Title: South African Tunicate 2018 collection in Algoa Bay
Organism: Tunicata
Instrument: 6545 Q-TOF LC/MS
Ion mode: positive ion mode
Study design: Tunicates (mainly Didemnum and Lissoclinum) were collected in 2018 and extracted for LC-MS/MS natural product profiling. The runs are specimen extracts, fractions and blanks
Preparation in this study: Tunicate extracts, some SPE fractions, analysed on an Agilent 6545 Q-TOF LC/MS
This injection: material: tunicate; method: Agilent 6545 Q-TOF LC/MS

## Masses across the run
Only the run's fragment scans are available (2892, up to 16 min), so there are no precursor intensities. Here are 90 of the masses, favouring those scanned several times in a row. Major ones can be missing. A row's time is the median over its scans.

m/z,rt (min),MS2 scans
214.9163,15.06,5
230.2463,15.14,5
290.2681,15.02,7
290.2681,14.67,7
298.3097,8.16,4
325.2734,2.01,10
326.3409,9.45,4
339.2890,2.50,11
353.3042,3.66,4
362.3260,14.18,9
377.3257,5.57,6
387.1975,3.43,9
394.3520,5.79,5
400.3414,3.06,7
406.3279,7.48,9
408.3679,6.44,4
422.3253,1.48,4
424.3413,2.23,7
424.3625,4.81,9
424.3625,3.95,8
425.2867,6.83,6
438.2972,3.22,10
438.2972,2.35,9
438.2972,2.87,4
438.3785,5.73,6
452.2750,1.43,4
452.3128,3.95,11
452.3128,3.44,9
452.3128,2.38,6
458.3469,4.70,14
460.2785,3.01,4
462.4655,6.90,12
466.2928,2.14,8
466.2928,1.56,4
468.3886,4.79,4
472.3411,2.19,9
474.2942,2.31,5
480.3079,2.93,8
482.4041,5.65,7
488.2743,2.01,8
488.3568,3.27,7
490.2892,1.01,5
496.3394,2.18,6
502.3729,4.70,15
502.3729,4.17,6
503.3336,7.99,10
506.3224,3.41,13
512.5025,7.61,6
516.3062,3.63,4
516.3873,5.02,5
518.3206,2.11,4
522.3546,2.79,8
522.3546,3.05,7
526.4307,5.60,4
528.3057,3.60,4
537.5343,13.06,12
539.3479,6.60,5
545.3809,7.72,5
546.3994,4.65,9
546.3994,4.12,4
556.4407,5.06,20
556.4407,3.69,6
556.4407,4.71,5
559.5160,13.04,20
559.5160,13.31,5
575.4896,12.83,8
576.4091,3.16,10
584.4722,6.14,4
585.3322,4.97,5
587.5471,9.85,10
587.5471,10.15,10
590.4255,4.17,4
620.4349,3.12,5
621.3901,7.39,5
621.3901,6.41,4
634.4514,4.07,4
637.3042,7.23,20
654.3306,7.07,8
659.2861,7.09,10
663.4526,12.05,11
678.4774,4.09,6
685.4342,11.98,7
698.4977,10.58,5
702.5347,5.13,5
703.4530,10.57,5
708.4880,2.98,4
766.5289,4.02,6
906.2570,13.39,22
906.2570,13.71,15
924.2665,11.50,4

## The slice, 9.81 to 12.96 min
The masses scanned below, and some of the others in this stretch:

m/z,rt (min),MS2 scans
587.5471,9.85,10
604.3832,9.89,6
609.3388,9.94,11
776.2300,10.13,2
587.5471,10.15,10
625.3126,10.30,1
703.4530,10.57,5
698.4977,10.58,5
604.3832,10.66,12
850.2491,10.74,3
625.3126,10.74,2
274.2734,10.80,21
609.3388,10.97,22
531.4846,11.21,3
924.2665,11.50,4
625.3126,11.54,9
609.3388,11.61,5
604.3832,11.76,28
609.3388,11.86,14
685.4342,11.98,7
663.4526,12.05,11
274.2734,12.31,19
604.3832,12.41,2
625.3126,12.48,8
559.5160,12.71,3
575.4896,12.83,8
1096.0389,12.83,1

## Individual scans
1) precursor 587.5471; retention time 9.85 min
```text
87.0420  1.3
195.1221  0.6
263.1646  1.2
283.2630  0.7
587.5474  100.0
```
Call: Tentative composition C36H72N2NaO2+. This ion alone may not settle the call.

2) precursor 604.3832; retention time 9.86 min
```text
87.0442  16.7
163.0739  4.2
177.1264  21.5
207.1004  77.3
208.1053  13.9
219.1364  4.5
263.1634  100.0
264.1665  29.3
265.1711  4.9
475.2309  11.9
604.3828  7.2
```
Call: Likely Cc1cc(CCC(=O)OCCOCCOCCOC(=O)CCc2cc(C)c(O)c(C(C)(C)C)c2)cc(C(C)(C)C)c1O (C34H50O8, [M+NH4]+).
Annotated peaks:
87.0442 C4H7O2+
177.1264 C12H17O+
207.1004 C12H15O3+
263.1634 C16H23O3+
475.2309 C26H35O8+
604.3828 precursor
Ranked candidates for C34H50O8 [M+NH4]+:
0.74 Cc1cc(CCC(=O)OCCOCCOCCOC(=O)CCc2cc(C)c(O)c(C(C)(C)C)c2)cc(C(C)(C)C)c1O
0.05 Cc1cc(O)c(C(C)(C)C)cc1CCC(=O)OCCOCCOCCOC(=O)CCc1cc(C(C)(C)C)c(O)cc1C
0.21 none of these

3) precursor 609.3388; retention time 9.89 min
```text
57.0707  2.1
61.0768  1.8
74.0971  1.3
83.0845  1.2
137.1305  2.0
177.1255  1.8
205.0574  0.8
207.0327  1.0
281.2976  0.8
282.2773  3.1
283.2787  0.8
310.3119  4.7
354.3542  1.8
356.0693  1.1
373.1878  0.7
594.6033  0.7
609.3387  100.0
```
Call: Tentative composition C34H50NaO8+. This scan alone may not settle the call.

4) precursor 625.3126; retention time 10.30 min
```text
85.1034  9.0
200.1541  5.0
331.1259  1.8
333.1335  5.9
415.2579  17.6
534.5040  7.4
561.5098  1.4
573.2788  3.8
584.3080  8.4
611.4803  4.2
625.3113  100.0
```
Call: Tentative composition C34H50KO8+. This ion alone may not settle the call.

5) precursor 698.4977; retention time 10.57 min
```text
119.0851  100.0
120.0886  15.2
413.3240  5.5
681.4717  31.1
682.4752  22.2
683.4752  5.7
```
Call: C42H68NO7+; most likely C42H64O7 as [M+NH4]+. No structure assigned.
Annotated peaks:
119.0851 C9H11+
413.3240 C24H45O5+
681.4717 C42H65O7+ (NH3 lost)
Ranked candidates for C42H64O7 [M+NH4]+:
0.33 CCCCCCCCCCCCCCCCCC(=O)OCC(O)C1OC(c2ccc(C)c(C)c2)OC2COC(c3ccc(C)c(C)c3)OC21
0.67 none of these

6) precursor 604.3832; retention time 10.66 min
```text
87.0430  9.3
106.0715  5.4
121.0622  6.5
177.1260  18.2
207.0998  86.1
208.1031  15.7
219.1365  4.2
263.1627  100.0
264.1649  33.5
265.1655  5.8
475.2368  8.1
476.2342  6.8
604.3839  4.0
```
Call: Tentative composition C34H54NO8+. This scan alone may not settle the call.

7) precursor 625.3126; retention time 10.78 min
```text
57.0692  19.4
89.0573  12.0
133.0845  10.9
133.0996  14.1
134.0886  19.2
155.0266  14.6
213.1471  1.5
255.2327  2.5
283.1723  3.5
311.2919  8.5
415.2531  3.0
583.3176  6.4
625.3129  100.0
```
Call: Tentative composition C34H50KO8+. This ion alone may not settle the call.

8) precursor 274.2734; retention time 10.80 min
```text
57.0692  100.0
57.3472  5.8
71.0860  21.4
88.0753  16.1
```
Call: Ion formula C16H36NO2+; adduct and structure open.
Annotated peaks:
57.0692 C4H9+
71.0860 C5H11+
88.0753 C4H10NO+

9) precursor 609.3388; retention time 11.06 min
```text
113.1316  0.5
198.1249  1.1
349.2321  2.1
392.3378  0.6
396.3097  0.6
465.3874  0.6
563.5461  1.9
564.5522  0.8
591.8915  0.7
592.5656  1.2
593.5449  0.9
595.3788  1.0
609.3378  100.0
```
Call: Tentative composition C34H50NaO8+. This scan alone may not settle the call.

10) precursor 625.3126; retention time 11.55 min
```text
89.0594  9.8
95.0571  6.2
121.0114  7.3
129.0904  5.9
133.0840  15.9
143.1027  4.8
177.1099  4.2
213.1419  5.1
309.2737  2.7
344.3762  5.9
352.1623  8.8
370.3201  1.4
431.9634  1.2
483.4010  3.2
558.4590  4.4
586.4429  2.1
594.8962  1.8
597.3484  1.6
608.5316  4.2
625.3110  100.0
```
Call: Tentative composition C34H50KO8+. This ion alone may not settle the call.

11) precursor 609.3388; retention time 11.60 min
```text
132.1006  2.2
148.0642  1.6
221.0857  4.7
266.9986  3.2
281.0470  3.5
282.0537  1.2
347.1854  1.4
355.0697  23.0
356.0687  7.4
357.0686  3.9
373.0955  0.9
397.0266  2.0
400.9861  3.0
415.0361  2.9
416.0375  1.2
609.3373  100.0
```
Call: Likely siloxane background ion.

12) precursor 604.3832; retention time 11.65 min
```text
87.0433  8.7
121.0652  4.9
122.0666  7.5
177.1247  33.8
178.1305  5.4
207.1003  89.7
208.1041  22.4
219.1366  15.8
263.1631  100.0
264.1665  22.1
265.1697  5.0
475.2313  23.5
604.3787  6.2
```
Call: Likely Cc1cc(CCC(=O)OCCOCCOCCOC(=O)CCc2cc(C)c(O)c(C(C)(C)C)c2)cc(C(C)(C)C)c1O (C34H50O8, [M+NH4]+). Likely class: Benzene and substituted derivatives.
Annotated peaks:
87.0433 C4H7O2+
121.0652 C8H9O+
207.1003 C12H15O3+
219.1366 C14H19O2+
263.1631 C16H23O3+
475.2313 C26H35O8+
604.3787 precursor
Ranked candidates for C34H50O8 [M+NH4]+:
0.73 Cc1cc(CCC(=O)OCCOCCOCCOC(=O)CCc2cc(C)c(O)c(C(C)(C)C)c2)cc(C(C)(C)C)c1O
0.05 Cc1cc(O)c(C(C)(C)C)cc1CCC(=O)OCCOCCOCCOC(=O)CCc1cc(C(C)(C)C)c(O)cc1C
0.22 none of these

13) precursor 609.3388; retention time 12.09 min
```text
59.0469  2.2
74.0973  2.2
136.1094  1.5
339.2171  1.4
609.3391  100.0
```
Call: Tentative composition C34H50NaO8+. This ion alone may not settle the call.

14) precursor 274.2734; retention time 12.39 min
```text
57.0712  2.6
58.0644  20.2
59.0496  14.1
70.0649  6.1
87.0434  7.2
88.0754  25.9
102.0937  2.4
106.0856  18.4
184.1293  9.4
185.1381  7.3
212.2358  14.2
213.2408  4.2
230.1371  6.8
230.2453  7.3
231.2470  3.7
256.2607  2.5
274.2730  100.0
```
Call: Tentatively Lauryldiethanolamine, CCCCCCCCCCCCN(CCO)CCO or a related isomer (C16H35NO2, [M+H]+).
Annotated peaks:
58.0644 C3H8N+
59.0496 C3H7O+
70.0649 C4H8N+
87.0434 C4H7O2+
88.0754 C4H10NO+
106.0856 C4H12NO2+
274.2730 precursor
Ranked candidates:
0.43 Lauryldiethanolamine, CCCCCCCCCCCCN(CCO)CCO as [M+H]+
0.24 Palmitic acid, CCCCCCCCCCCCCCCC(=O)O as [M+NH4]+
0.33 none of these

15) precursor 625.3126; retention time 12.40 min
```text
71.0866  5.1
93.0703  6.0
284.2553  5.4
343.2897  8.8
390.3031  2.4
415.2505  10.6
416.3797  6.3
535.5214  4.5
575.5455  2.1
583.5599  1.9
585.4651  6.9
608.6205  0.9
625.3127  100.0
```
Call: Tentative composition C34H50KO8+. This ion alone may not settle the call.

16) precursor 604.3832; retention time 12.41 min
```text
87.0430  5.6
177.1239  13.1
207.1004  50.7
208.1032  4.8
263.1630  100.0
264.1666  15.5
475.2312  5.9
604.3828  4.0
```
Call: Likely Cc1cc(CCC(=O)OCCOCCOCCOC(=O)CCc2cc(C)c(O)c(C(C)(C)C)c2)cc(C(C)(C)C)c1O (C34H50O8, [M+NH4]+). Likely class: Benzene and substituted derivatives.
Annotated peaks:
87.0430 C4H7O2+
207.1004 C12H15O3+
263.1630 C16H23O3+
475.2312 C26H35O8+
604.3828 precursor
Ranked candidates for C34H50O8 [M+NH4]+:
0.73 Cc1cc(CCC(=O)OCCOCCOCCOC(=O)CCc2cc(C)c(O)c(C(C)(C)C)c2)cc(C(C)(C)C)c1O
0.05 Cc1cc(O)c(C(C)(C)C)cc1CCC(=O)OCCOCCOCCOC(=O)CCc1cc(C(C)(C)C)c(O)cc1C
0.22 none of these

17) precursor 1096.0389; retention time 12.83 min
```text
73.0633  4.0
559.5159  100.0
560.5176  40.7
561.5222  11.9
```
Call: Ion formula C68H136N4NaO4+; adduct and structure open. This ion alone may not settle the call. Much of the strong signal is not assigned to this ion.

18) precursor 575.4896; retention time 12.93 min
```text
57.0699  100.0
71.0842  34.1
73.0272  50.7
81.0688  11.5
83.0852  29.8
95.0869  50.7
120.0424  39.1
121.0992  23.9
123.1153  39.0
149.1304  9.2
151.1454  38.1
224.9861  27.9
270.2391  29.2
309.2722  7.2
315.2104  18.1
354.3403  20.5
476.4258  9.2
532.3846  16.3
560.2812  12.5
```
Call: By mass alone: 83.0852 C6H11+, 57.0699 C4H9+.

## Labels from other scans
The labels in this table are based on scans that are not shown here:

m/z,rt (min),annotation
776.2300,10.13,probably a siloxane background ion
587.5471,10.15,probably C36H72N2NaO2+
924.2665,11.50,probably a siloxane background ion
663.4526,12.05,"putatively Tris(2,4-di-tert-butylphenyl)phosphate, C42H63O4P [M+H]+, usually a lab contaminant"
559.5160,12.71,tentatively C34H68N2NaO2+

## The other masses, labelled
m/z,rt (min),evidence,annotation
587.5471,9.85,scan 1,tentatively C36H72N2NaO2+
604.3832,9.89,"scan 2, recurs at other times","likely Cc1cc(CCC(=O)OCCOCCOCCOC(=O)CCc2cc(C)c(O)c(C(C)(C)C)c2)cc(C(C)(C)C)c1O, C34H50O8 [M+NH4]+, usually a lab contaminant (perhaps background, or a peak's tail)"
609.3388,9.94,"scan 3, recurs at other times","tentatively C34H50NaO8+ (perhaps background, or a peak's tail)"
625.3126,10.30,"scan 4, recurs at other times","tentatively C34H50KO8+ (perhaps background, or a peak's tail)"
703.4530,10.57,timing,probably [M+Na]+ of the molecule that gives 698.4977 (C42H64O7)
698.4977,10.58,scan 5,probably C42H64O7 [M+NH4]+
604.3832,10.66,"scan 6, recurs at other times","tentatively C34H54NO8+ (perhaps background, or a peak's tail)"
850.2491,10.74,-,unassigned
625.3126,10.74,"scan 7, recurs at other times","tentatively C34H50KO8+ (perhaps background, or a peak's tail)"
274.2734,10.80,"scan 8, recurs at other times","C16H36NO2+ (perhaps background, or a peak's tail)"
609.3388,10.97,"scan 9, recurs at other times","tentatively C34H50NaO8+ (perhaps background, or a peak's tail)"
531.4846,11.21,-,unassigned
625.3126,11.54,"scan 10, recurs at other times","tentatively C34H50KO8+ (perhaps background, or a peak's tail)"
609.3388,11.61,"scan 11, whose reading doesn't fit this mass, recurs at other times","unassigned (perhaps background, or a peak's tail)"
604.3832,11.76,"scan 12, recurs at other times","likely Cc1cc(CCC(=O)OCCOCCOCCOC(=O)CCc2cc(C)c(O)c(C(C)(C)C)c2)cc(C(C)(C)C)c1O, C34H50O8 [M+NH4]+, usually a lab contaminant (perhaps background, or a peak's tail)"
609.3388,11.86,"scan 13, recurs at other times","tentatively C34H50NaO8+ (perhaps background, or a peak's tail)"
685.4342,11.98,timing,"probably [M+Na]+ of the molecule that gives 663.4526 (putatively Tris(2,4-di-tert-butylphenyl)phosphate), usually a lab contaminant"
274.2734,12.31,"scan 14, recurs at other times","tentatively Lauryldiethanolamine or an isomer, C16H35NO2 [M+H]+, usually a lab contaminant (perhaps background, or a peak's tail)"
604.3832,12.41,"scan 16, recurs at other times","likely Cc1cc(CCC(=O)OCCOCCOCCOC(=O)CCc2cc(C)c(O)c(C(C)(C)C)c2)cc(C(C)(C)C)c1O, C34H50O8 [M+NH4]+, usually a lab contaminant (perhaps background, or a peak's tail)"
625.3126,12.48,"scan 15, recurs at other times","tentatively C34H50KO8+ (perhaps background, or a peak's tail)"
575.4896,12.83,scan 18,unassigned
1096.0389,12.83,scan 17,probably C68H136N4NaO4+ (the spectrum may be mixed)

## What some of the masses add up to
- At 10.58 min, 2 masses probably come from one molecule, C42H64O7: 698.4977 [M+NH4]+ and 703.4530 [M+Na]+.
- At 12.05 min, 2 masses probably come from one molecule, putatively Tris(2,4-di-tert-butylphenyl)phosphate (C42H63O4P), usually a lab contaminant: 663.4526 [M+H]+ and 685.4342 [M+Na]+.